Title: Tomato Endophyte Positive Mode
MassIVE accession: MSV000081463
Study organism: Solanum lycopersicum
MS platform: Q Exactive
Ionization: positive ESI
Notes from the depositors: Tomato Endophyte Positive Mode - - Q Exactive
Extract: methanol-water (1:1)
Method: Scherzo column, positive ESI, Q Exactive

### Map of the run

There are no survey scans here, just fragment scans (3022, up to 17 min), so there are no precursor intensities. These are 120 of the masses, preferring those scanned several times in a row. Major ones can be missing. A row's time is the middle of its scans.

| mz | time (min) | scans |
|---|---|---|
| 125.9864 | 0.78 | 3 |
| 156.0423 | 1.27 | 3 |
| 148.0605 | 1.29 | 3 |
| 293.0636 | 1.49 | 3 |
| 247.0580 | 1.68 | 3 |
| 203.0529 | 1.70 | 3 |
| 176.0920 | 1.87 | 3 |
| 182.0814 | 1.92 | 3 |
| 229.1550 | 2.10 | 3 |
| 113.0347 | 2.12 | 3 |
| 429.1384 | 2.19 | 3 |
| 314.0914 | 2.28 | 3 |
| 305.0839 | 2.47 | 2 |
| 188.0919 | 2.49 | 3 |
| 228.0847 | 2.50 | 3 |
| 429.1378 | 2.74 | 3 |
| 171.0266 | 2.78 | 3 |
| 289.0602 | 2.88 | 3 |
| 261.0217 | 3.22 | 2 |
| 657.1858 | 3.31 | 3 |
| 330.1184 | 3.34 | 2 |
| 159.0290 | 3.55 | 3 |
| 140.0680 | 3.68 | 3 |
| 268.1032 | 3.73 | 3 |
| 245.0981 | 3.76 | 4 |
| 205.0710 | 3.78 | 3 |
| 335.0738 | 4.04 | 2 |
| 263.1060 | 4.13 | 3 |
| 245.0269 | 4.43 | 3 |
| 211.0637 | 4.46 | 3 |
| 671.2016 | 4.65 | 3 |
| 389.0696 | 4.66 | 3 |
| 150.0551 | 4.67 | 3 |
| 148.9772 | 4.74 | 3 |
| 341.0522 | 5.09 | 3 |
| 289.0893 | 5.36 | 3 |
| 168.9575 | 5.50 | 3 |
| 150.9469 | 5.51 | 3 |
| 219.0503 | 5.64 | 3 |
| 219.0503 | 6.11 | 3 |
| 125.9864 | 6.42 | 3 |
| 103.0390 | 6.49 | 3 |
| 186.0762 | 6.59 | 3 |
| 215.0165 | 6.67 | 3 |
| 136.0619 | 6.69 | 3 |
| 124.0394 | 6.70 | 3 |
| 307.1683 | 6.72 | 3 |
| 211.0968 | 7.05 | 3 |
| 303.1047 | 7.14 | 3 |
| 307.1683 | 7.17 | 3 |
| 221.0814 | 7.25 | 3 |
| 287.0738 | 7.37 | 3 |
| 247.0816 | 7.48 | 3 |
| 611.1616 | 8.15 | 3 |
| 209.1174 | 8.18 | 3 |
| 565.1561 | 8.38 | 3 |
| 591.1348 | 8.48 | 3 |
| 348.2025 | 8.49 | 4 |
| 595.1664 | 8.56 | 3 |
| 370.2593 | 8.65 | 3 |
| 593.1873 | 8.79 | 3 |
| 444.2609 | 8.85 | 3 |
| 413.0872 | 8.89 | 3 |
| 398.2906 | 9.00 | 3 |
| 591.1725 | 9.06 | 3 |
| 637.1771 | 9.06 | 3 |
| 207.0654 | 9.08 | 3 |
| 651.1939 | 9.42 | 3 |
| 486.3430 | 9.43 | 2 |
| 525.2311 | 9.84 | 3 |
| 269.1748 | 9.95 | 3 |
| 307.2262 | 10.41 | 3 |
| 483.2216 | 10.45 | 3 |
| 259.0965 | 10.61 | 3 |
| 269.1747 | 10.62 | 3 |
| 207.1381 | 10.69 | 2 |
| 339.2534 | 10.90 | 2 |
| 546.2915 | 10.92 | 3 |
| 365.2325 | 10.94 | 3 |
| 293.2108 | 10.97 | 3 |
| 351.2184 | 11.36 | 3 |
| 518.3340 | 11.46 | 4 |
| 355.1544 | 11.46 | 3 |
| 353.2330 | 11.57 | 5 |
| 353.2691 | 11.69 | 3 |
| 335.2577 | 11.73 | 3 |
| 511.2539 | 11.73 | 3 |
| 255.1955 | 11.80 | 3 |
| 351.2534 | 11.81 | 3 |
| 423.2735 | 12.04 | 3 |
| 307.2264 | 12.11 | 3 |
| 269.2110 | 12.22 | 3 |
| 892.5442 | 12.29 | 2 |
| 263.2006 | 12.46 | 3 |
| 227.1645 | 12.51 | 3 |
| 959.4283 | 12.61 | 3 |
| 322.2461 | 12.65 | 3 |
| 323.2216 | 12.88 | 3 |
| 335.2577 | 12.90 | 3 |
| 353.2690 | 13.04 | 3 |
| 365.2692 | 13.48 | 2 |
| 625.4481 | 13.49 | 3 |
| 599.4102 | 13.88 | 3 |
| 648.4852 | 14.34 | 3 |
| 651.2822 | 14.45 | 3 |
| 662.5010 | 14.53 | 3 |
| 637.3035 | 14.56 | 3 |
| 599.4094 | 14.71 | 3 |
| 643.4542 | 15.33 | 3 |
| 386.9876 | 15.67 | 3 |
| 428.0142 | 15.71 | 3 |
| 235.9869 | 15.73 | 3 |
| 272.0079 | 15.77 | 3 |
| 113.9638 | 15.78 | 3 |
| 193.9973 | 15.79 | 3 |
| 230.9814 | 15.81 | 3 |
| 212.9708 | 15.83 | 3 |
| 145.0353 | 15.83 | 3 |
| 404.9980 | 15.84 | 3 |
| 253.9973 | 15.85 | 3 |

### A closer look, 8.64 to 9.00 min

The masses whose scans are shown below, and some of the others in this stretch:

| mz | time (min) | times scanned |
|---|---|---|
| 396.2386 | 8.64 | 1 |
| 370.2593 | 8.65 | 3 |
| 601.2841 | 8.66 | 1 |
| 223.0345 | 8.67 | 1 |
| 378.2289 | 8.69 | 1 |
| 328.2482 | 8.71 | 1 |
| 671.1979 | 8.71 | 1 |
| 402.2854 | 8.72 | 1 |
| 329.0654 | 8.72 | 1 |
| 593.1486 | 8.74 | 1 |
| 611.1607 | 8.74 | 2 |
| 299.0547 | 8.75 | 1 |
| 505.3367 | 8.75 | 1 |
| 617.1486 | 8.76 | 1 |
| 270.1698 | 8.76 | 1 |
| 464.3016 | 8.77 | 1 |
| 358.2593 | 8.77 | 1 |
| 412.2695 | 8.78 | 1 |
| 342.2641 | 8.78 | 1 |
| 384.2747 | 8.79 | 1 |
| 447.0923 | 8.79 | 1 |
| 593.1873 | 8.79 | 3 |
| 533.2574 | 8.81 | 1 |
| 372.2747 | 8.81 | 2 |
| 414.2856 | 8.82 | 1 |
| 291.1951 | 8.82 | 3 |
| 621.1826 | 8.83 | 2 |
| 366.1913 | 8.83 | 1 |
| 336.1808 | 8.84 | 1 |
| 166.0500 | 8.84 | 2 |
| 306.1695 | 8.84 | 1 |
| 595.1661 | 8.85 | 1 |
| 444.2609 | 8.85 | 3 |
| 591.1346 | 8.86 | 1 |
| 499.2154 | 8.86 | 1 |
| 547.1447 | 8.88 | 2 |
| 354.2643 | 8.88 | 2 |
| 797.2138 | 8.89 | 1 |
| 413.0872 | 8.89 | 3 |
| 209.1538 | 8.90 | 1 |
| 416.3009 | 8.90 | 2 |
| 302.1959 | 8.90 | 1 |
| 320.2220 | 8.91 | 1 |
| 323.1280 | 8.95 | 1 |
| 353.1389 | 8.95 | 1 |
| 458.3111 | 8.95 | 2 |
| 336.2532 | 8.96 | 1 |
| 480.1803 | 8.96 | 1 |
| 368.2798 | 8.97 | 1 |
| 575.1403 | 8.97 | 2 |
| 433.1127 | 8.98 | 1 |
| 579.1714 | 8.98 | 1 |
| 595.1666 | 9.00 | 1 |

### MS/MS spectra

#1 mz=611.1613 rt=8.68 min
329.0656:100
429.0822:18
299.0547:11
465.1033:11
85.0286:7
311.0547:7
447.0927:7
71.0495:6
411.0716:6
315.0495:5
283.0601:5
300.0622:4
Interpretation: The ion is C27H31O16+. (p = 1.00). Likely class: Flavonoids.
Fragment ions: 465.1033 C21H21O12+; 447.0927 C21H19O11+; 429.0822 C21H17O10+; 329.0656 C17H13O7+; 315.0495 C16H11O7+; 311.0547 C17H11O6+; 299.0547 C16H11O6+; 283.0601 C16H11O5+; 85.0286 C4H5O2+; 71.0495 C4H7O+

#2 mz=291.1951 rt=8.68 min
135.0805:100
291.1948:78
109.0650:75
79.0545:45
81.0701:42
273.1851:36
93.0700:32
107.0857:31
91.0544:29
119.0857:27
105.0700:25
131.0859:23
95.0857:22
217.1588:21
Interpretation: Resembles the [M+H-H2O]+ spectrum of 12,15-dihydroxy-7-methyl-8-oxabicyclo[11.3.0]hexadeca-2,10-dien-9-one (CC1CCCC=CC2CC(O)CC2C(O)C=CC(=O)O1, m/z 263.1642); the precursor differs by +C2H4. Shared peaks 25, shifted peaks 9. That gives C18H27O3+. The link is tentative.
Fragment ions: 291.1948 C18H27O3+ precursor; 273.1851 C18H25O2+; 217.1588 C15H21O+; 135.0805 C9H11O+; 131.0859 C10H11+; 119.0857 C9H11+; 109.0650 C7H9O+; 107.0857 C8H11+; 105.0700 C8H9+; 95.0857 C7H11+; 93.0700 C7H9+; 91.0544 C7H7+; 81.0701 C6H9+; 79.0545 C6H7+

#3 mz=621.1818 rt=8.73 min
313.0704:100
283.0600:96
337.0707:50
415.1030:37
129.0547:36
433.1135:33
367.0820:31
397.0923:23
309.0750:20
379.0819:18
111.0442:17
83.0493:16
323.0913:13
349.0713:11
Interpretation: Likely formula C29H32O15 ([M+H]+, ion C29H33O15+). (p = 0.99). Likely class: Flavonoids.
Fragment ions: 433.1135 C21H21O10+; 415.1030 C21H19O9+; 397.0923 C21H17O8+; 379.0819 C21H15O7+; 367.0820 C20H15O7+; 349.0713 C20H13O6+; 337.0707 C19H13O6+; 323.0913 C19H15O5+; 313.0704 C17H13O6+; 309.0750 C18H13O5+; 283.0600 C16H11O5+; 129.0547 C6H9O3+; 111.0442 C6H7O2+; 83.0493 C5H7O+
Chance of each structure for C29H32O15 [M+H]+: CC(=O)OC1C(O)C(C)OC(OC2C(c3c(O)cc4oc(-c5ccc(O)cc5)cc(=O)c4c3O)OC(CO)C(O)C2O)C1O (in silico), p=9%; CC(=O)OC1C(O)C(C)OC(Oc2cc3oc(-c4ccc(O)cc4)cc(=O)c3c(O)c2C2OC(CO)C(O)C(O)C2O)C1O (in silico), p=4%; not listed, p=87%

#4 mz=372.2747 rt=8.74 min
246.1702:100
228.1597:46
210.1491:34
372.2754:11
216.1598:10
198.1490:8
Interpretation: Likely formula C20H37NO5 ([M+H]+, ion C20H38NO5+). (p = 0.92).
Fragment ions: 372.2754 C20H38NO5+ precursor; 246.1702 C12H24NO4+; 228.1597 C12H22NO3+; 216.1598 C11H22NO3+; 210.1491 C12H20NO2+; 198.1490 C11H20NO2+

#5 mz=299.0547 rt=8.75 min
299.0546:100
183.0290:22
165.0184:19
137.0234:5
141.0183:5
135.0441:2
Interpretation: Tentative composition C16H11O6+. (p = 0.67).
Fragment ions: 299.0546 C16H11O6+ precursor; 183.0290 C8H7O5+; 165.0184 C8H5O4+; 141.0183 C6H5O4+; 137.0234 C7H5O3+; 135.0441 C8H7O2+

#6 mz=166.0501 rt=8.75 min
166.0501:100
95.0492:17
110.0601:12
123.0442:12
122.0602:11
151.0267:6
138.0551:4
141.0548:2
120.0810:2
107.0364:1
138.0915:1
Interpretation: C8H7NO3, [M+H]+: Coixol or an isomer (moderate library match). COc1ccc2[nH]c(=O)oc2c1. Class: Organoheterocyclic compounds > Benzoxazoles.
Fragment ions: 166.0501 C8H8NO3+ precursor; 151.0267 C7H5NO3+•; 138.0551 C7H8NO2+; 123.0442 C7H7O2+; 122.0602 C7H8NO+; 110.0601 C6H8NO+; 95.0492 C6H7O+

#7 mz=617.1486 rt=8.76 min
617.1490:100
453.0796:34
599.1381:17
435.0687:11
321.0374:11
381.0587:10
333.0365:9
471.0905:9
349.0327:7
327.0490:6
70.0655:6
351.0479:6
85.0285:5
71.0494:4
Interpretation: Formula C22H25FN6O14 ([M+H]+), rings plus double bonds: 13. No structure assigned.
Fragment ions: 617.1490 C22H26FN6O14+ precursor; 599.1381 C22H24FN6O13+; 85.0285 C4H5O2+; 71.0494 C4H7O+; 70.0655 C4H8N+

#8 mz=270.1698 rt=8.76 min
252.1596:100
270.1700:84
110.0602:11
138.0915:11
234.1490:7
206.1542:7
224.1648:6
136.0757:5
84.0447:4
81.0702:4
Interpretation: The ion is C14H24NO4+. (p = 0.99).
Fragment ions: 270.1700 C14H24NO4+ precursor; 252.1596 C14H22NO3+; 234.1490 C14H20NO2+; 224.1648 C13H22NO2+; 206.1542 C13H20NO+; 138.0915 C8H12NO+; 136.0757 C8H10NO+; 110.0602 C6H8NO+; 84.0447 C4H6NO+; 81.0702 C6H9+
Chance of each structure for C14H23NO4 [M+H]+: O=C(O)CCCCCCCC(=O)C=CC=NCCO, p=10%; not listed, p=90%

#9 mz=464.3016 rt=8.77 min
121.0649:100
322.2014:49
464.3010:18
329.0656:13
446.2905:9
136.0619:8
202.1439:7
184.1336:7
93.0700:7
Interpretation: The ion is C26H42NO6+. (p = 0.95).
Fragment ions: 464.3010 C26H42NO6+ precursor; 446.2905 C26H40NO5+; 322.2014 C18H28NO4+; 202.1439 C10H20NO3+; 184.1336 C10H18NO2+; 121.0649 C8H9O+; 93.0700 C7H9+

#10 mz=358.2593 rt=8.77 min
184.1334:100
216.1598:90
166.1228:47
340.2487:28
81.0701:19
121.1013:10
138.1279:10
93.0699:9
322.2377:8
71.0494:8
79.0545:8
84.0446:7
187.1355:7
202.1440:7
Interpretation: Likely formula C19H35NO5 ([M+H]+, ion C19H36NO5+). (p = 0.84).
Fragment ions: 340.2487 C19H34NO4+; 322.2377 C19H32NO3+; 216.1598 C11H22NO3+; 202.1440 C10H20NO3+; 184.1334 C10H18NO2+; 166.1228 C10H16NO+; 138.1279 C9H16N+; 121.1013 C9H13+; 93.0699 C7H9+; 84.0446 C4H6NO+; 81.0701 C6H9+; 79.0545 C6H7+; 71.0494 C4H7O+

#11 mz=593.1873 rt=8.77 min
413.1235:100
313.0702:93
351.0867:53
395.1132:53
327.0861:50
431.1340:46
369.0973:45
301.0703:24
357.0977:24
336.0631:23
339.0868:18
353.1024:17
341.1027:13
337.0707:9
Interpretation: The ion is C28H33O14+. (p = 1.00). Likely class: Flavonoids.
Fragment ions: 431.1340 C22H23O9+; 413.1235 C22H21O8+; 395.1132 C22H19O7+; 369.0973 C20H17O7+; 357.0977 C19H17O7+; 353.1024 C20H17O6+; 351.0867 C20H15O6+; 341.1027 C19H17O6+; 339.0868 C19H15O6+; 337.0707 C19H13O6+; 336.0631 C19H12O6+•; 327.0861 C18H15O6+; 313.0702 C17H13O6+; 301.0703 C16H13O6+

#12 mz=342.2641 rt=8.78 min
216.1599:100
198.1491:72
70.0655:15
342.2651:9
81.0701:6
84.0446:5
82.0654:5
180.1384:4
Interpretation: The ion is C19H36NO4+. (p = 0.99).
Fragment ions: 342.2651 C19H36NO4+ precursor; 216.1599 C11H22NO3+; 198.1491 C11H20NO2+; 180.1384 C11H18NO+; 84.0446 C4H6NO+; 82.0654 C5H8N+; 81.0701 C6H9+; 70.0655 C4H8N+

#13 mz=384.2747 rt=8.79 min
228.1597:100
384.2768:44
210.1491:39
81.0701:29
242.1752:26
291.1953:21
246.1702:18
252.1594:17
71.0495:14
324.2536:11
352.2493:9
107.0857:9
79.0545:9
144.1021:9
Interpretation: The ion is C21H38NO5+. (p = 0.99).
Fragment ions: 384.2768 C21H38NO5+ precursor; 352.2493 C20H34NO4+; 324.2536 C19H34NO3+; 291.1953 C18H27O3+; 252.1594 C14H22NO3+; 246.1702 C12H24NO4+; 242.1752 C13H24NO3+; 228.1597 C12H22NO3+; 210.1491 C12H20NO2+; 144.1021 C7H14NO2+; 107.0857 C8H11+; 81.0701 C6H9+; 79.0545 C6H7+; 71.0495 C4H7O+

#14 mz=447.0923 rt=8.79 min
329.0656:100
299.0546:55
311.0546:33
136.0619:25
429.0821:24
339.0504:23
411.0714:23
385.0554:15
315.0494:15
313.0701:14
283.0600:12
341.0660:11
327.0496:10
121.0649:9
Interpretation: The ion is C21H19O11+. (p = 1.00).
Fragment ions: 429.0821 C21H17O10+; 411.0714 C21H15O9+; 385.0554 C19H13O9+; 341.0660 C18H13O7+; 339.0504 C18H11O7+; 329.0656 C17H13O7+; 327.0496 C17H11O7+; 315.0494 C16H11O7+; 313.0701 C17H13O6+; 311.0546 C17H11O6+; 299.0546 C16H11O6+; 283.0600 C16H11O5+; 121.0649 C8H9O+

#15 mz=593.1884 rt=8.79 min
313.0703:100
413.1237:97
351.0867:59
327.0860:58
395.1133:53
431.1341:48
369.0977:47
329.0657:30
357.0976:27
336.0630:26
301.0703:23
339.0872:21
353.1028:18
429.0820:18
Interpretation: Likely formula C28H32O14 ([M+H]+, ion C28H33O14+). (p = 1.00). Likely class: Flavonoids.
Fragment ions: 431.1341 C22H23O9+; 429.0820 C21H17O10+; 413.1237 C22H21O8+; 395.1133 C22H19O7+; 369.0977 C20H17O7+; 357.0976 C19H17O7+; 353.1028 C20H17O6+; 351.0867 C20H15O6+; 339.0872 C19H15O6+; 336.0630 C19H12O6+•; 329.0657 C17H13O7+; 327.0860 C18H15O6+; 313.0703 C17H13O6+; 301.0703 C16H13O6+

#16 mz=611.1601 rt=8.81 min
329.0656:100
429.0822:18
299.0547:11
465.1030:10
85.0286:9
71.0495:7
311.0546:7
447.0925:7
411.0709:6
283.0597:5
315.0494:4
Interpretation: The ion is C27H31O16+. (p = 1.00). Likely class: Flavonoids.
Fragment ions: 465.1030 C21H21O12+; 447.0925 C21H19O11+; 429.0822 C21H17O10+; 329.0656 C17H13O7+; 315.0494 C16H11O7+; 311.0546 C17H11O6+; 299.0547 C16H11O6+; 283.0597 C16H11O5+; 85.0286 C4H5O2+; 71.0495 C4H7O+

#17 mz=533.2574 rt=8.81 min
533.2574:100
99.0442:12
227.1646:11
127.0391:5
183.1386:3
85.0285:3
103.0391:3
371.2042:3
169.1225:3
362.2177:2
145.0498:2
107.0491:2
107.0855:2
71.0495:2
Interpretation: The ion is C25H41O12+. (p = 0.99).
Fragment ions: 533.2574 C25H41O12+ precursor; 227.1646 C13H23O3+; 183.1386 C11H19O2+; 169.1225 C10H17O2+; 145.0498 C6H9O4+; 127.0391 C6H7O3+; 107.0855 C8H11+; 107.0491 C7H7O+; 103.0391 C4H7O3+; 99.0442 C5H7O2+; 85.0285 C4H5O2+; 71.0495 C4H7O+

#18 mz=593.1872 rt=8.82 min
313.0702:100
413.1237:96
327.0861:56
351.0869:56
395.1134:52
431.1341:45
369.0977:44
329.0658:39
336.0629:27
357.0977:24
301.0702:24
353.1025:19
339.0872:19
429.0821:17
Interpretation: The ion is C28H33O14+. (p = 1.00). Likely class: Flavonoids.
Fragment ions: 431.1341 C22H23O9+; 429.0821 C21H17O10+; 413.1237 C22H21O8+; 395.1134 C22H19O7+; 369.0977 C20H17O7+; 357.0977 C19H17O7+; 353.1025 C20H17O6+; 351.0869 C20H15O6+; 339.0872 C19H15O6+; 336.0629 C19H12O6+•; 329.0658 C17H13O7+; 327.0861 C18H15O6+; 313.0702 C17H13O6+; 301.0702 C16H13O6+

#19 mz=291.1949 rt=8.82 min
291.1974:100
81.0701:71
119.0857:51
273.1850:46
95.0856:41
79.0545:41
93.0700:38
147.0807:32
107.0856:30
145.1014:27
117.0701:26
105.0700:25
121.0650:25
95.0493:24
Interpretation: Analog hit: FA 18:2;O3 | [M+H-2H2O]+ | delta -2.0157 | -H2. (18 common, 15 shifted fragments) That gives C18H27O3+. The formula is firmer than the structure.
Fragment ions: 291.1974 C18H27O3+ precursor; 273.1850 C18H25O2+; 147.0807 C10H11O+; 145.1014 C11H13+; 121.0650 C8H9O+; 119.0857 C9H11+; 117.0701 C9H9+; 107.0856 C8H11+; 105.0700 C8H9+; 95.0856 C7H11+; 95.0493 C6H7O+; 93.0700 C7H9+; 81.0701 C6H9+; 79.0545 C6H7+

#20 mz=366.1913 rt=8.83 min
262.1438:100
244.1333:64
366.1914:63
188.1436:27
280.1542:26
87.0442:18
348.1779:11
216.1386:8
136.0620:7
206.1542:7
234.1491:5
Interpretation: Tentative composition C19H28NO6+. (p = 0.81).
Fragment ions: 366.1914 C19H28NO6+ precursor; 280.1542 C15H22NO4+; 262.1438 C15H20NO3+; 244.1333 C15H18NO2+; 234.1491 C14H20NO2+; 216.1386 C14H18NO+; 206.1542 C13H20NO+; 188.1436 C13H18N+; 87.0442 C4H7O2+

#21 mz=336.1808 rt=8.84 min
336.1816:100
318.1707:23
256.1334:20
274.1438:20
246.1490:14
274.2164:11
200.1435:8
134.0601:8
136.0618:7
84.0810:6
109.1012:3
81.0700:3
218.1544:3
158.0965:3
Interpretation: Likely formula C18H25NO5 ([M+H]+, ion C18H26NO5+). (p = 0.84).
Fragment ions: 336.1816 C18H26NO5+ precursor; 318.1707 C18H24NO4+; 274.1438 C16H20NO3+; 256.1334 C16H18NO2+; 246.1490 C15H20NO2+; 218.1544 C14H20NO+; 200.1435 C14H18N+; 158.0965 C11H12N+; 134.0601 C8H8NO+; 109.1012 C8H13+; 84.0810 C5H10N+; 81.0700 C6H9+

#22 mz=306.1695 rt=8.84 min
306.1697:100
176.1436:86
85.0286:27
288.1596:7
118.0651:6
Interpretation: The ion is C17H24NO4+. (p = 0.99).
Fragment ions: 306.1697 C17H24NO4+ precursor; 288.1596 C17H22NO3+; 176.1436 C12H18N+; 118.0651 C8H8N+; 85.0286 C4H5O2+

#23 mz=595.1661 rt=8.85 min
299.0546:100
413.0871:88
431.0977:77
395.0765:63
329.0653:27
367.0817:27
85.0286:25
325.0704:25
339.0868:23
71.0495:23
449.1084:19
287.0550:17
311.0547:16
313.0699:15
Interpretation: The ion is C27H31O15+. (p = 1.00).
Fragment ions: 449.1084 C21H21O11+; 431.0977 C21H19O10+; 413.0871 C21H17O9+; 367.0817 C20H15O7+; 339.0868 C19H15O6+; 329.0653 C17H13O7+; 325.0704 C18H13O6+; 313.0699 C17H13O6+; 311.0547 C17H11O6+; 299.0546 C16H11O6+; 287.0550 C15H11O6+; 85.0286 C4H5O2+; 71.0495 C4H7O+

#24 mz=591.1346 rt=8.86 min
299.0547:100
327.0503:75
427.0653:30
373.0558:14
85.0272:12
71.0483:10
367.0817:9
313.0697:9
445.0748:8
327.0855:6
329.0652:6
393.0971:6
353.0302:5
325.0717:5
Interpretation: Likely formula C27H26O15 ([M+H]+, ion C27H27O15+). (p = 0.94).
Fragment ions: 427.0653 C21H15O10+; 393.0971 C22H17O7+; 373.0558 C18H13O9+; 367.0817 C20H15O7+; 329.0652 C17H13O7+; 327.0855 C18H15O6+; 327.0503 C17H11O7+; 325.0717 C18H13O6+; 313.0697 C17H13O6+; 299.0547 C16H11O6+; 71.0483 C4H7O+

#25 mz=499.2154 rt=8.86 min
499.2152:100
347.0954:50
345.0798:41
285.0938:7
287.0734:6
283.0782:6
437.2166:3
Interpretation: Likely formula C22H36O11 ([M+Na]+, ion C22H36NaO11+). (p = 0.97).
Fragment ions: 499.2152 C22H36NaO11+ precursor; 437.2166 C21H34NaO8+; 347.0954 C12H20NaO10+; 345.0798 C12H18NaO10+; 287.0734 C10H16NaO8+; 285.0938 C11H18NaO7+; 283.0782 C11H16NaO7+
Chance of each structure for C22H36O11 [M+Na]+: C=CC(C)(CCC=C(C)CO)OC1OC(COC(=O)CC(C)(O)CC(=O)O)C(O)C(O)C1O (in silico), p=14%; not listed, p=86%

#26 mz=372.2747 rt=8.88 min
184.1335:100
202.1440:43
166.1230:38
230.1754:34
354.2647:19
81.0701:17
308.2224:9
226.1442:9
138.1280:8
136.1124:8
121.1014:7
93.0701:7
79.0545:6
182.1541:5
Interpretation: Likely formula C20H37NO5 ([M+H]+, ion C20H38NO5+). (p = 0.87).
Fragment ions: 354.2647 C20H36NO4+; 308.2224 C18H30NO3+; 230.1754 C12H24NO3+; 226.1442 C12H20NO3+; 202.1440 C10H20NO3+; 184.1335 C10H18NO2+; 182.1541 C11H20NO+; 166.1230 C10H16NO+; 138.1280 C9H16N+; 136.1124 C9H14N+; 121.1014 C9H13+; 93.0701 C7H9+; 81.0701 C6H9+; 79.0545 C6H7+

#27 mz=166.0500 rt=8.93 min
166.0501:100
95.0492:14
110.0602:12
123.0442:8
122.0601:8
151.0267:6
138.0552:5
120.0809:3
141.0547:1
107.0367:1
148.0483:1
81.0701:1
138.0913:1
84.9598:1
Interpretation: Tentative: Coixol (C8H7NO3, [M+H]+), COc1ccc2[nH]c(=O)oc2c1, or a close isomer. Class: Benzoxazoles.
Fragment ions: 166.0501 C8H8NO3+ precursor; 151.0267 C7H5NO3+•; 138.0552 C7H8NO2+; 123.0442 C7H7O2+; 122.0601 C7H8NO+; 110.0602 C6H8NO+; 95.0492 C6H7O+

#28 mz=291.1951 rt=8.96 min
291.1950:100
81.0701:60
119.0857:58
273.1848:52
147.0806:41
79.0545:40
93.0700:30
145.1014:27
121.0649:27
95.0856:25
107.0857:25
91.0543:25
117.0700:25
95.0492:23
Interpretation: The ion is C18H27O3+. (p = 1.00).
Fragment ions: 291.1950 C18H27O3+ precursor; 273.1848 C18H25O2+; 147.0806 C10H11O+; 145.1014 C11H13+; 121.0649 C8H9O+; 119.0857 C9H11+; 117.0700 C9H9+; 107.0857 C8H11+; 95.0856 C7H11+; 95.0492 C6H7O+; 93.0700 C7H9+; 91.0543 C7H7+; 81.0701 C6H9+; 79.0545 C6H7+

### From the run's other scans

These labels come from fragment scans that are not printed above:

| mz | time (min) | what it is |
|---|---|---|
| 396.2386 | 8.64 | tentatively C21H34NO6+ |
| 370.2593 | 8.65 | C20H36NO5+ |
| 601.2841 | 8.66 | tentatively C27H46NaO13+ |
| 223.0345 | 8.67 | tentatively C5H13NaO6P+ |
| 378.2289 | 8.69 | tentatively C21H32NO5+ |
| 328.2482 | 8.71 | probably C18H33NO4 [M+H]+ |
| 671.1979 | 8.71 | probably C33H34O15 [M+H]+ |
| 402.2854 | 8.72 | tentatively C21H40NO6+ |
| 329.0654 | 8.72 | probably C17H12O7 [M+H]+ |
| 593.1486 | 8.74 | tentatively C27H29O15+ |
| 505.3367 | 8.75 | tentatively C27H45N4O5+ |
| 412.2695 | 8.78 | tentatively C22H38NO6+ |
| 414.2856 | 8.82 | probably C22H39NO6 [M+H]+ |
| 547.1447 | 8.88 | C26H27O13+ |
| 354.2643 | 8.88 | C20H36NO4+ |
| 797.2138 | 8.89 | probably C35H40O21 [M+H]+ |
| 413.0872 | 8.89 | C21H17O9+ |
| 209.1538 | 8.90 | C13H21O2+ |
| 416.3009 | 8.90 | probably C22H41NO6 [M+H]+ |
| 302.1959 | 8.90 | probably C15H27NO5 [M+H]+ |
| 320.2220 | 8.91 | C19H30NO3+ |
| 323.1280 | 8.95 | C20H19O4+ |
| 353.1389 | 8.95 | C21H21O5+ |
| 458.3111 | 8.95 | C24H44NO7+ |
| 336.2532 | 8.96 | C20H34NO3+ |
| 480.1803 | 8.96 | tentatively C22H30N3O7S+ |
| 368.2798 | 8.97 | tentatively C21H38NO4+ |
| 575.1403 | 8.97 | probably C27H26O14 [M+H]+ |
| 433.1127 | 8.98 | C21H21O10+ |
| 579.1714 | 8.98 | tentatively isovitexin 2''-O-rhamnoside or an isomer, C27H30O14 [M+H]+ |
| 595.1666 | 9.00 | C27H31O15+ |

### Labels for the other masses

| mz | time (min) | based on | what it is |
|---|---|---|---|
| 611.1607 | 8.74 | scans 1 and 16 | C27H31O16+ |
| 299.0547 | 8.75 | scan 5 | tentatively C16H11O6+ |
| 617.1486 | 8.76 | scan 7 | probably C22H25FN6O14 [M+H]+ |
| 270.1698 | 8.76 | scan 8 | C14H24NO4+ |
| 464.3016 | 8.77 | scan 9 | C26H42NO6+ |
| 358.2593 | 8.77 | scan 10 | probably C19H35NO5 [M+H]+ |
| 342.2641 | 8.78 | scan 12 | C19H36NO4+ |
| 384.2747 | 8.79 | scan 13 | C21H38NO5+ |
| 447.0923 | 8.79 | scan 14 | C21H19O11+ |
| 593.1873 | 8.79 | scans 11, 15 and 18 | probably C28H32O14 [M+H]+ |
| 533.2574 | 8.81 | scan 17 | C25H41O12+ |
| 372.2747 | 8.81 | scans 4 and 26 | probably C20H37NO5 [M+H]+ |
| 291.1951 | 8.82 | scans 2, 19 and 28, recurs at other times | C18H27O3+ (perhaps background, or a peak's tail) |
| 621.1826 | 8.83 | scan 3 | probably C29H32O15 [M+H]+ |
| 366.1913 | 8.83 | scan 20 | tentatively C19H28NO6+ |
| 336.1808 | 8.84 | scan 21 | probably C18H25NO5 [M+H]+ |
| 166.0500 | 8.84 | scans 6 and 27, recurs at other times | tentatively Coixol or an isomer, C8H7NO3 [M+H]+ (perhaps background, or a peak's tail) |
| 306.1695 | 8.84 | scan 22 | C17H24NO4+ |
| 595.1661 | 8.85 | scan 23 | C27H31O15+ |
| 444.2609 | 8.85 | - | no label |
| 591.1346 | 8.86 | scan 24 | probably C27H26O15 [M+H]+ |
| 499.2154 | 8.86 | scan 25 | probably C22H36O11 [M+Na]+ |